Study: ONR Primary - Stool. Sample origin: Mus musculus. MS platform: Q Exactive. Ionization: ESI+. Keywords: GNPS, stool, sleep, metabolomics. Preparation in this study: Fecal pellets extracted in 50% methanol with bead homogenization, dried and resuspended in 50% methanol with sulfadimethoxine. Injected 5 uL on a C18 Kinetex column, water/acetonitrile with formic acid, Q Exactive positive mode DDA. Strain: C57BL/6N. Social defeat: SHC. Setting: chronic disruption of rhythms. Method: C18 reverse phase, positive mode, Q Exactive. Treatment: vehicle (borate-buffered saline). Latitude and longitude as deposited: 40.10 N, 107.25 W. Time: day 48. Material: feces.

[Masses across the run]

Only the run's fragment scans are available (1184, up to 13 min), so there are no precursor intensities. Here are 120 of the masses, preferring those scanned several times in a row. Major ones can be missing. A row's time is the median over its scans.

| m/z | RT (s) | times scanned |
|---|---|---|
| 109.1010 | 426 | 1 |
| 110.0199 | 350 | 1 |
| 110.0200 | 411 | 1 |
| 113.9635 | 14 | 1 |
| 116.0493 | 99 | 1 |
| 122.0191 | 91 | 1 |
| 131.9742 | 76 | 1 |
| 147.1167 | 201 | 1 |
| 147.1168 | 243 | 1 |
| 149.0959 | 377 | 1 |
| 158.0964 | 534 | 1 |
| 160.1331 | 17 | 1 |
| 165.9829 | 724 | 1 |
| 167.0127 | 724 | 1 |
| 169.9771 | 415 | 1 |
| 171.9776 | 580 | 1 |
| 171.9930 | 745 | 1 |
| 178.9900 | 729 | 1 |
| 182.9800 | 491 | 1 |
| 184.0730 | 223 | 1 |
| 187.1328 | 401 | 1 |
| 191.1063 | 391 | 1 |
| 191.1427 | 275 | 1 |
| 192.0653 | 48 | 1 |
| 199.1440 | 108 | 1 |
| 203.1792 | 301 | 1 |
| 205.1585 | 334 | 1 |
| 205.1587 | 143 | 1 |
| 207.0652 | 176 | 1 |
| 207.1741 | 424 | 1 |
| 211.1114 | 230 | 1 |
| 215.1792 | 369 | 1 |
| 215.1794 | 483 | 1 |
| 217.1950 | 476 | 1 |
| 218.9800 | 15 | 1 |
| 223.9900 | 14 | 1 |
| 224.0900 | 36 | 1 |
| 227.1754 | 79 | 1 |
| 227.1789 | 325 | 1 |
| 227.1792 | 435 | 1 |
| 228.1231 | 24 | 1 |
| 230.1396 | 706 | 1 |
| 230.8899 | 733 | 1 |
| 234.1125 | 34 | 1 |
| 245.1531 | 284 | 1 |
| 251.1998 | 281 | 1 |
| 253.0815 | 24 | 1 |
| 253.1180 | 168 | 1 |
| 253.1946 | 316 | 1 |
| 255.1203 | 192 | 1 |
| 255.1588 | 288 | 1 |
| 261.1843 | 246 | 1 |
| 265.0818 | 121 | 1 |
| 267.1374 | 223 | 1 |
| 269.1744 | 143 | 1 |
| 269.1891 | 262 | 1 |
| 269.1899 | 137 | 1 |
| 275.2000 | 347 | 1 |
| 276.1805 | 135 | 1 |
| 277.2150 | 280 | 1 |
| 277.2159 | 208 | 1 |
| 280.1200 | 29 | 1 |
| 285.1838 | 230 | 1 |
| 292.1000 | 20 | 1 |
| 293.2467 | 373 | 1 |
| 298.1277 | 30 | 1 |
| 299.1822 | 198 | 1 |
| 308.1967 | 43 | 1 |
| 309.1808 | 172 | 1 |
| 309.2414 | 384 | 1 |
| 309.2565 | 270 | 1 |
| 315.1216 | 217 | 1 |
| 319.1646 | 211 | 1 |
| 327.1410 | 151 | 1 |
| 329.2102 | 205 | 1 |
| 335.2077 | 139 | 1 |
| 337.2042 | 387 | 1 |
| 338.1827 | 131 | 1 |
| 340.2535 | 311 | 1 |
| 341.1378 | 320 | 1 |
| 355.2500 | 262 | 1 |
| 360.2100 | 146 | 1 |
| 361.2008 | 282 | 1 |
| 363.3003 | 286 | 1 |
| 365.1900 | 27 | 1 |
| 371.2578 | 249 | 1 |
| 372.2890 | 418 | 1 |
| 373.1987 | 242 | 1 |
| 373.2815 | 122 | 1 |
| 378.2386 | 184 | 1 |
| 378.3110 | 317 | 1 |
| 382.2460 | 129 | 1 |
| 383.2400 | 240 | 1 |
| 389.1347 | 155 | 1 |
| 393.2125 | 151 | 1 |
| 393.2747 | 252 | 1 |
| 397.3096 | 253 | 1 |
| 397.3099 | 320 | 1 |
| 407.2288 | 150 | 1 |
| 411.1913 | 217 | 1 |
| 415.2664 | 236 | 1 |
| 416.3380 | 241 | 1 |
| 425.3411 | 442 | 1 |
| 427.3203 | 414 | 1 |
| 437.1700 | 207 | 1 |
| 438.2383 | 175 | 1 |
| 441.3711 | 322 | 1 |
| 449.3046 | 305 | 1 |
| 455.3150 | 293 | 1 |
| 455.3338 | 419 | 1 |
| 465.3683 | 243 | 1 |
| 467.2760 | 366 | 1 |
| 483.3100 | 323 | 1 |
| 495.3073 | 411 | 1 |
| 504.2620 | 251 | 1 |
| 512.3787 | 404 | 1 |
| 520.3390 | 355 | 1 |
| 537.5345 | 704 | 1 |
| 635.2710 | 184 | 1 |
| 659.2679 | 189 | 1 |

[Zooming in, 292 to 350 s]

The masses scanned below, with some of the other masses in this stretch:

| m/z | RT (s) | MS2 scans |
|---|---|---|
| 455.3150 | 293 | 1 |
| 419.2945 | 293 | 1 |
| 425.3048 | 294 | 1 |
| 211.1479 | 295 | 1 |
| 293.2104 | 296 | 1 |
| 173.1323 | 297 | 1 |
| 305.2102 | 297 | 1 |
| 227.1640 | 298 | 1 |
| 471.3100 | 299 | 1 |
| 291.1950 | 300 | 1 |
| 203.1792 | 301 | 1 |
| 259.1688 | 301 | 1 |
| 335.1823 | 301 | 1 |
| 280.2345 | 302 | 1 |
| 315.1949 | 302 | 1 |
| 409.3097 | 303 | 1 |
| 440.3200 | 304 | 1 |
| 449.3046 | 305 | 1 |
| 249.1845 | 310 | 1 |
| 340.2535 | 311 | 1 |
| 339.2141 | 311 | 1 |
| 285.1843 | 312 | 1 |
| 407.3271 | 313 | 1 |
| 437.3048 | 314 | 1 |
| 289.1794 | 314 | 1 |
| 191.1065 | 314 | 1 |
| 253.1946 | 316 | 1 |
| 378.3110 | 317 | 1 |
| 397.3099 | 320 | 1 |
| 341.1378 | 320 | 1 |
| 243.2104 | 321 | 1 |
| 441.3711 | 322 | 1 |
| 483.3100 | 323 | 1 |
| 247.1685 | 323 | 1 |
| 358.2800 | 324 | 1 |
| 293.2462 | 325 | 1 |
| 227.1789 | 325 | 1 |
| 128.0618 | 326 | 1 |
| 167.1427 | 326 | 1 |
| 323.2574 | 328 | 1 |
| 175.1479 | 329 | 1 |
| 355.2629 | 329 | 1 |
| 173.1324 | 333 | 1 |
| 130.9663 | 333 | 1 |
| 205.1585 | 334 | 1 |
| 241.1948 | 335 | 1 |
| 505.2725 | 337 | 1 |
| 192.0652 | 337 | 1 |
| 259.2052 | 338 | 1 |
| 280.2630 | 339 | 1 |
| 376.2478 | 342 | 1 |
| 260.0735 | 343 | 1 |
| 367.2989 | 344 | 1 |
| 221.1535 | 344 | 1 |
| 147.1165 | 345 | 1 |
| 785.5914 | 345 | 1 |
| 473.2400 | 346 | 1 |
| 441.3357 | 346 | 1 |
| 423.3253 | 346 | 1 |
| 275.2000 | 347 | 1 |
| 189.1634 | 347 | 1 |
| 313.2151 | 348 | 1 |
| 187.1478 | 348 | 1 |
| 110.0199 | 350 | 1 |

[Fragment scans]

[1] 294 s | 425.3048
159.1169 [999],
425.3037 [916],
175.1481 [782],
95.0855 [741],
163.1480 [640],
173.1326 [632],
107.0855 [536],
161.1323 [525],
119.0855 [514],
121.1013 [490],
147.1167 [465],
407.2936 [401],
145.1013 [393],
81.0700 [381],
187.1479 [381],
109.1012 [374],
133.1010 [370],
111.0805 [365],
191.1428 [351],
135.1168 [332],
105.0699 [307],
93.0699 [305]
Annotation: Fragment formulas: 175.1481 C13H19+, 159.1169 C12H15+, 95.0855 C7H11+. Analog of 3-Hydroxy-11-ursen-28,13-olide (CC1CCC23CCC4(C)C5(C)CCC6C(C)(C)C(O)CCC6(C)C5C=CC4(OC2=O)C3C1C); mass difference -30.0470, -C2H6. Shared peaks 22, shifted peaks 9. So [M+H]+ of C28H40O3. The scaffold is a hypothesis.

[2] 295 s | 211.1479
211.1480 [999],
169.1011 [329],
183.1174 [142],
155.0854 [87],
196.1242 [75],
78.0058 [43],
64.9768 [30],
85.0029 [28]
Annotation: Fragments: 183.1174 C14H15+, 169.1011 C13H13+, 155.0854 C12H11+. Composition C16H19+; not identified further.

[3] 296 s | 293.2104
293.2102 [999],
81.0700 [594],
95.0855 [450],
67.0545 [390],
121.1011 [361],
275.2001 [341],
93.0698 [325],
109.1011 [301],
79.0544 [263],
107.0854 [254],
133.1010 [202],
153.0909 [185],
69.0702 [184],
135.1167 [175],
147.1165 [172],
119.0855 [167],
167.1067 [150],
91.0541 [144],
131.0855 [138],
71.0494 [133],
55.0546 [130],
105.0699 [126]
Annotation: Fragments: 275.2001 C18H27O2+, 121.1011 C9H13+, 95.0855 C7H11+, 93.0698 C7H9+, 81.0700 C6H9+, 67.0545 C5H7+. Composition C18H29O3+; not identified further. Likely class: Fatty Acyls.

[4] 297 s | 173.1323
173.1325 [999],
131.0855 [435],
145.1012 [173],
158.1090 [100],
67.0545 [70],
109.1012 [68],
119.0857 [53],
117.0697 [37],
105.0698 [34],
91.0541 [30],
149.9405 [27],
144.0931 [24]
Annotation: Peaks explained: 145.1012 C11H13+, 131.0855 C10H11+. Composition C13H17+; not identified further.

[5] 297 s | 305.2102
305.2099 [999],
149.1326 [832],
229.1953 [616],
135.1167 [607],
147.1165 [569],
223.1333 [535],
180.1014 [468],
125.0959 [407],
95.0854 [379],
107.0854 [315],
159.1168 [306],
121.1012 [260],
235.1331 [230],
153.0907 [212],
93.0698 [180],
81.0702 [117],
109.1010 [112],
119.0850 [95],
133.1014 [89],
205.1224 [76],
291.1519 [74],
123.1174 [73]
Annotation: Fragment formulas: 229.1953 C17H25+, 149.1326 C11H17+. Ion C19H29O3+, likely [M+H]+ of C19H28O3; structure open.

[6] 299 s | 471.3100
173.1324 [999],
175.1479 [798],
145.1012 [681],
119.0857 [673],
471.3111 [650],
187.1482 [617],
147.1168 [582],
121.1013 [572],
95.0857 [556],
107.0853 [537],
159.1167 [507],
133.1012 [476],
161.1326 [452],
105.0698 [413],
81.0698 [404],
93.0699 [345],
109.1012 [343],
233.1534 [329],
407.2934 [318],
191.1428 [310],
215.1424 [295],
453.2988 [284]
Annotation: Fragment formulas: 175.1479 C13H19+, 173.1324 C13H17+, 145.1012 C11H13+. Level 3: related to the [M+H]+ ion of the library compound, CC1(C(=O)O)CCC2(C)CCC3(C)C(=C2C1)CC(=O)C1C2(C)CCC(=O)C(C)(C)C2CCC13C, with +O -CH2 (+1.9793 Da). (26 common, 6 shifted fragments) So [M+H]+ of C29H42O5. The formula is firmer than the structure.

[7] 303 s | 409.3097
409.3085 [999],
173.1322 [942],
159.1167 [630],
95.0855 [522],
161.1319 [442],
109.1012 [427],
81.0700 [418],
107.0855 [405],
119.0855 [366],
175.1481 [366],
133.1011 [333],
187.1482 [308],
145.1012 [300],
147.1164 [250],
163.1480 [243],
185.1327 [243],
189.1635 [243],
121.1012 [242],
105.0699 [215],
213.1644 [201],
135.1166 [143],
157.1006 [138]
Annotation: Level 3: related to the [M+H-H2O]+ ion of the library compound, CC(=CCCC(C)C1CCC2(C)C3=CCC4C(C)(C)C(=O)CCC4(C)C3CCC12C)C(=O)O, with -C2H4 (-28.0313 Da). (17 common, 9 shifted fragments) Ion formula C28H41O2+. The link is tentative.

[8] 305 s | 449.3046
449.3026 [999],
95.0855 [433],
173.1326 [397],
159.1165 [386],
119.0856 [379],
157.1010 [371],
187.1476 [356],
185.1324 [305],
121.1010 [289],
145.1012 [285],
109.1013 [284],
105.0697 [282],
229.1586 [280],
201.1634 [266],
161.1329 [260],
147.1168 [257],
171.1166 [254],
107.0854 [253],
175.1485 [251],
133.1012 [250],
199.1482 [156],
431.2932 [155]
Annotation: Assigned product ions: 187.1476 C14H19+, 173.1326 C13H17+, 159.1165 C12H15+, 157.1010 C12H13+, 119.0856 C9H11+, 95.0855 C7H11+. Composition C30H41O3+; not identified further.

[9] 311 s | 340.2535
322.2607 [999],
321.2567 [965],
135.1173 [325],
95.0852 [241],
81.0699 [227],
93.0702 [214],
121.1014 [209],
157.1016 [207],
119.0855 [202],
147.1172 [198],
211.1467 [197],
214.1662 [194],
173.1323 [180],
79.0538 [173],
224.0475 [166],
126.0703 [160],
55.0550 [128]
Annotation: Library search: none. No confident formula. Small ions: 135.1173 C10H15+, 121.1014 C9H13+, 95.0852 C7H11+, 93.0702 C7H9+, 81.0699 C6H9+.

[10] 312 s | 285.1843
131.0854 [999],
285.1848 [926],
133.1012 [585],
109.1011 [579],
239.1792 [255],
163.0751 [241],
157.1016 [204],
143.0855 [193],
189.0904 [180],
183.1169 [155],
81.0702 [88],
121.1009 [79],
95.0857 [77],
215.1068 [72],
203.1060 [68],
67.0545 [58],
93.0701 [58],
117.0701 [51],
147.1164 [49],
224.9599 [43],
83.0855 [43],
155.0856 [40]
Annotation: Assigned product ions: 239.1792 C18H23+, 163.0751 C10H11O2+, 157.1016 C12H13+, 133.1012 C10H13+, 131.0854 C10H11+, 109.1011 C8H13+. Composition C19H25O2+; not identified further.

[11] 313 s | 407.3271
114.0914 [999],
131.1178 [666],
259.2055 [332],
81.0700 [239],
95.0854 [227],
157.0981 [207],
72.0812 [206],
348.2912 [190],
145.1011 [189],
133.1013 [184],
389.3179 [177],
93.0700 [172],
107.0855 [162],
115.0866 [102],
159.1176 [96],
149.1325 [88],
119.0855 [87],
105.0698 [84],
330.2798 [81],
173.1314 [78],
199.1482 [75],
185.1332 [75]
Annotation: Assigned product ions: 259.2055 C18H27O+, 157.0981 C7H13N2O2+, 131.1178 C6H15N2O+, 114.0914 C6H12NO+, 95.0854 C7H11+, 81.0700 C6H9+. Composition C24H43N2O3+; not identified further.

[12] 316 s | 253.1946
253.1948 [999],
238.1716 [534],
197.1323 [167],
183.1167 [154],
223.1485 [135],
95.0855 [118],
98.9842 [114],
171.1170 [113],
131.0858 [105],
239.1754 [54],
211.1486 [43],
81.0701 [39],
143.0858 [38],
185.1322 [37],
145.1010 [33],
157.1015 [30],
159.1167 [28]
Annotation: Peaks explained: 223.1485 C17H19+, 197.1323 C15H17+, 183.1167 C14H15+. Composition C19H25+; not identified further.

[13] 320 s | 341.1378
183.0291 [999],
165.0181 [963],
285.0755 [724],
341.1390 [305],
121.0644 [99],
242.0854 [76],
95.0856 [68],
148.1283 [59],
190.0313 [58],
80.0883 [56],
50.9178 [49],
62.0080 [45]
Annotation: Peaks explained: 285.0755 C16H13O5+, 183.0291 C8H7O5+, 165.0181 C8H5O4+, 121.0644 C8H9O+. Composition C20H21O5+; not identified further. Likely class: Flavonoids.

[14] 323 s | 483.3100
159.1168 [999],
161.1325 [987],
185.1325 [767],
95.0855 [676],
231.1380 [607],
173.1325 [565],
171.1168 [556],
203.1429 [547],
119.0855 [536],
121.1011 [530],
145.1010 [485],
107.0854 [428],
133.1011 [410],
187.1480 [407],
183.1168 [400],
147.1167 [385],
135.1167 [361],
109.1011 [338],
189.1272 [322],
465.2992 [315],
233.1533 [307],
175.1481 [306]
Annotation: Peaks explained: 185.1325 C14H17+, 161.1325 C12H17+, 159.1168 C12H15+. Composition C30H43O5+; not identified further.

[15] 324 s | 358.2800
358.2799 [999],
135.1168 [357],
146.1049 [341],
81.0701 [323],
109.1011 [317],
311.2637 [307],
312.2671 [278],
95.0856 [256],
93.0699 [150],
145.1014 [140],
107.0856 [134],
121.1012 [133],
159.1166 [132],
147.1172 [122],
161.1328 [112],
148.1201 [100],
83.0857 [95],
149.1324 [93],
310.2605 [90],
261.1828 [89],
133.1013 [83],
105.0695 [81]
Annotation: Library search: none. No confident formula. Small ions: 135.1168 C10H15+, 109.1011 C8H13+, 95.0856 C7H11+, 93.0699 C7H9+, 81.0701 C6H9+.

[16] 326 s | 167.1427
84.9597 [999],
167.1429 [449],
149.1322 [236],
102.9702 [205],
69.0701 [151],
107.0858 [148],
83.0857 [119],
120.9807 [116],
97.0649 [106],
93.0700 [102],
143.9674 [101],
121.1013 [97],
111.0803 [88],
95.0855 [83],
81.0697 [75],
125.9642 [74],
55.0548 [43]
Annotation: Fragment formulas: 149.1322 C11H17+, 107.0858 C8H11+, 69.0701 C5H9+. Composition C11H19O+; not identified further. Some main peaks are unassigned, so the spectrum may be mixed.

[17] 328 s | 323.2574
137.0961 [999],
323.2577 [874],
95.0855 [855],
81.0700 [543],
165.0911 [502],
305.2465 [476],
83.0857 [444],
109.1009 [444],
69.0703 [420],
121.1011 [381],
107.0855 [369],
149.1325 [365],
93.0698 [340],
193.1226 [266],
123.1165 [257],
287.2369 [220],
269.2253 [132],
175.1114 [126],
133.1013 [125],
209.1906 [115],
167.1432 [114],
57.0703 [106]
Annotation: Assigned product ions: 165.0911 C10H13O2+, 137.0961 C9H13O+, 95.0855 C7H11+, 81.0700 C6H9+. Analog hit: FA 20:3 | [M+H]+ | delta +15.9949 | +O. (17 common, 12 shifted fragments) So [M+H]+ of C20H34O3. Treat the relationship as a lead only.

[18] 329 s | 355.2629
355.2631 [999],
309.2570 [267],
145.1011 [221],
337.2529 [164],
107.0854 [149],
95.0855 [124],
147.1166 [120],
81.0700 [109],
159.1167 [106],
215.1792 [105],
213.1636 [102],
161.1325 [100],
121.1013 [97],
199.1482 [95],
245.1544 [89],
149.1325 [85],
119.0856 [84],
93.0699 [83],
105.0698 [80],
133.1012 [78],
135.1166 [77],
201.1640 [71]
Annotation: Neutral losses: H2O (water) to 337.2529, CH2O2 (formic acid (or H2O + CO)) to 309.2570. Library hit: 12-Ketolithocholic acid; C24H38O4; [M+H-2H2O]+; CC(CCC(=O)O)C1CCC2C3CCC4CC(O)CCC4(C)C3CC(=O)C12C. Class: Lipids and lipid-like molecules / Steroids and steroid derivatives.

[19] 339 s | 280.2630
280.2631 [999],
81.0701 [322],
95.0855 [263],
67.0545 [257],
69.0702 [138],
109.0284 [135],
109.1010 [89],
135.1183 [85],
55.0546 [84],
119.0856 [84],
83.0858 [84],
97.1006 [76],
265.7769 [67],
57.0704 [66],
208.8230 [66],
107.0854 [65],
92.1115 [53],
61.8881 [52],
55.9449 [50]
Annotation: Assigned ions: 95.0855 C7H11+, 81.0701 C6H9+. Composition C18H34NO+; not identified further.

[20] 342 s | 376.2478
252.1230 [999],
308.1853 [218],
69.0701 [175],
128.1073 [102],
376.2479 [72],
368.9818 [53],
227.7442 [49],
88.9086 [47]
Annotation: Fragment formulas: 308.1853 C17H26NO4+, 252.1230 C13H18NO4+, 128.1073 C7H14NO+, 69.0701 C5H9+. Composition C22H34NO4+; not identified further.

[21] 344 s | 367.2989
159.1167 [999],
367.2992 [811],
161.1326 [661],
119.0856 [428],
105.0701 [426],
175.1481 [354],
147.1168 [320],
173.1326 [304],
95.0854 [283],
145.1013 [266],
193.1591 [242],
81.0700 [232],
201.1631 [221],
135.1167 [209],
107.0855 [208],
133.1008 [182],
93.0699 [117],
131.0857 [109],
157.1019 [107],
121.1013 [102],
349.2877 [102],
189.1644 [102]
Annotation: Assigned ions: 161.1326 C12H17+, 159.1167 C12H15+, 119.0856 C9H11+, 105.0701 C8H9+. Composition C26H39O+; not identified further.

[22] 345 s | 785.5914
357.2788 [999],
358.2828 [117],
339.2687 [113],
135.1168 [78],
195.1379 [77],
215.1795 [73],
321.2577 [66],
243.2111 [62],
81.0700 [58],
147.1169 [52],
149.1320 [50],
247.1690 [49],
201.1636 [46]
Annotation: Assigned product ions: 357.2788 C24H37O2+, 339.2687 C24H35O+, 195.1379 C12H19O2+, 135.1168 C10H15+. Composition C48H81O8+; not identified further. Likely class: Steroids and steroid derivatives.

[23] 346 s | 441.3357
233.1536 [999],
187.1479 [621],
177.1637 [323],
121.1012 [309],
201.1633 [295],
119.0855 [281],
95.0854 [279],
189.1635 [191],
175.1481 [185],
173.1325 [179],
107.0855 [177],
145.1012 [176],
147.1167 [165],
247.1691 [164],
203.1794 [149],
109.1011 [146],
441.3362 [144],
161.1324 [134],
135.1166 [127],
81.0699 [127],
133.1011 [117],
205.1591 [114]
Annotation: Peaks explained: 233.1536 C15H21O2+, 187.1479 C14H19+, 177.1637 C13H21+. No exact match. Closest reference: 3-Hydroxy-11-ursen-28,13-olide, CC1CCC23CCC4(C)C5(C)CCC6C(C)(C)C(O)CCC6(C)C5C=CC4(OC2=O)C3C1C ([M+H]+ 455.3520), shifted by -14.0157 (-CH2). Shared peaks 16, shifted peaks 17. Likely C29H44O3, observed as [M+H]+. The formula is firmer than the structure.

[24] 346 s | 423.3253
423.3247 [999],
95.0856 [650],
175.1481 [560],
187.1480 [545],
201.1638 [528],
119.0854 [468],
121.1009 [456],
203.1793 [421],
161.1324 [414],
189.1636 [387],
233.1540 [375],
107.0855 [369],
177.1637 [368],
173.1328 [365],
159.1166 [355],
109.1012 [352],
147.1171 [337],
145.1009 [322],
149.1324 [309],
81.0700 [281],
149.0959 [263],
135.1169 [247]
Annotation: Comes out with scan 23, and the two masses fit one molecule, C29H44O3, as [M+H]+ there and [M+H-H2O]+ here. The ion is then C29H43O2+.

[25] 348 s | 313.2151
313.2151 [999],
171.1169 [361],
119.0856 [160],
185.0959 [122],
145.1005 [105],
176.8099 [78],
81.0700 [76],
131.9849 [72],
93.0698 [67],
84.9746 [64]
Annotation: Fragment formulas: 185.0959 C13H13O+, 171.1169 C13H15+, 145.1005 C11H13+, 119.0856 C9H11+, 93.0698 C7H9+, 81.0700 C6H9+. Tentative composition C21H29O2+.
Candidates for C21H28O2 [M+H]+, with the chance of each: 36% C#CC1(O)CCC2C3CCC4=CC(O)C=CC4(C)C3CCC21C | 11% C#CC1(O)CCC2C3C=CC4CC(O)C=CC4(C)C3CCC21C | 8% COC1=CC2=CCC3C(=CCC4(C)C(=O)C(C)CC34)C2(C)CC1 | 45% not listed

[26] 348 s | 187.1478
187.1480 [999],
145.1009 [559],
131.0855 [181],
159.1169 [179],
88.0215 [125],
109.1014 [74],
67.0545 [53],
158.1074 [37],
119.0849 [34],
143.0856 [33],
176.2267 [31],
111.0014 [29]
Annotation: Composition C14H19+; not identified further. A better scan would help confirm this.

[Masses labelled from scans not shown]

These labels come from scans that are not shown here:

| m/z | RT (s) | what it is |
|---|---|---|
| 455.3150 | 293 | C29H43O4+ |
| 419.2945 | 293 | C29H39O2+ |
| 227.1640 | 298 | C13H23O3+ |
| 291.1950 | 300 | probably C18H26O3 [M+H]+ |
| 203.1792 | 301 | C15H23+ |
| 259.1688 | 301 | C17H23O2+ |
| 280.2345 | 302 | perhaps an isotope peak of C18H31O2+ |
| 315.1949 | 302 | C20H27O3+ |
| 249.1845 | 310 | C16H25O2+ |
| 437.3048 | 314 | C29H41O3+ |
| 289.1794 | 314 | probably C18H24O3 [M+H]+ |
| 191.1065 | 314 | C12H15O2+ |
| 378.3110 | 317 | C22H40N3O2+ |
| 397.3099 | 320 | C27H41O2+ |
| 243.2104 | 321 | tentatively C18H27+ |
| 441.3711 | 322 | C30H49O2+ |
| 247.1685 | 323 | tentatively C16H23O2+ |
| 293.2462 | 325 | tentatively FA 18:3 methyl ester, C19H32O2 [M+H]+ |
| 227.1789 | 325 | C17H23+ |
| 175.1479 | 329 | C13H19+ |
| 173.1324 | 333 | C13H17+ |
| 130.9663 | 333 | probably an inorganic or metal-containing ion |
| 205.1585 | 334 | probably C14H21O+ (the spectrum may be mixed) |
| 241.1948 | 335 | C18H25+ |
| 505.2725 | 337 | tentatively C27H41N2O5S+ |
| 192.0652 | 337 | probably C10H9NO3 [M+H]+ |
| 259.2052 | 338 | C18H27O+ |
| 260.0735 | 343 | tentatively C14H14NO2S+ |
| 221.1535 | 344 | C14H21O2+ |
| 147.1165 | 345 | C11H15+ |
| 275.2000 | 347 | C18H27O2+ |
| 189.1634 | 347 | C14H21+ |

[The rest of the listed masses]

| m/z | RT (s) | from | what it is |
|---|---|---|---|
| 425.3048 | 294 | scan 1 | probably C28H40O3 [M+H]+ |
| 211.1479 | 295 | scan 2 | C16H19+ |
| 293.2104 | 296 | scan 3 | C18H29O3+ |
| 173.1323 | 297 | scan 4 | C13H17+ |
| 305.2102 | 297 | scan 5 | probably C19H28O3 [M+H]+ |
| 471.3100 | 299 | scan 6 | probably C29H42O5 [M+H]+ |
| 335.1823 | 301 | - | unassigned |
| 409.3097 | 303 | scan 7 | C28H41O2+ |
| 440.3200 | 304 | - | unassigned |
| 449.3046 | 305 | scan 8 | C30H41O3+ |
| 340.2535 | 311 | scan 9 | unassigned |
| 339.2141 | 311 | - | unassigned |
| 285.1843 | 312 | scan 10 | C19H25O2+ |
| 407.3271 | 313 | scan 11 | C24H43N2O3+ |
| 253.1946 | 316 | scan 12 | C19H25+ |
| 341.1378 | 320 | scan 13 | C20H21O5+ |
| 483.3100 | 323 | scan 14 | C30H43O5+ |
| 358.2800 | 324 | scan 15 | unassigned |
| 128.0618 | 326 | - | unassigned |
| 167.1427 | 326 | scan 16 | probably C11H19O+ (the spectrum may be mixed) |
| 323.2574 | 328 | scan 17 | probably C20H34O3 [M+H]+ |
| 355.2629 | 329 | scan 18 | putatively 12-Ketolithocholic acid, C24H38O4 [M+H-2H2O]+ |
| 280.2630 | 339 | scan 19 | C18H34NO+ |
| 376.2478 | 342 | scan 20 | C22H34NO4+ |
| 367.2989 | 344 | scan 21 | C26H39O+ |
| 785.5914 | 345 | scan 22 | C48H81O8+ |
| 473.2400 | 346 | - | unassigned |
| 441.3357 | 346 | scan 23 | probably C29H44O3 [M+H]+ |
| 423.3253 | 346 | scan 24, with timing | probably [M+H-H2O]+ of the molecule that gives 441.3357 (C29H44O3) |
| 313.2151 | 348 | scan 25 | tentatively C21H29O2+ |
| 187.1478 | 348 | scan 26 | probably C14H19+ |
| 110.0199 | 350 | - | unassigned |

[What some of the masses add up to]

- At 346 s, 2 masses probably come from one molecule, C29H44O3: 441.3357 [M+H]+ and 423.3253 [M+H-H2O]+.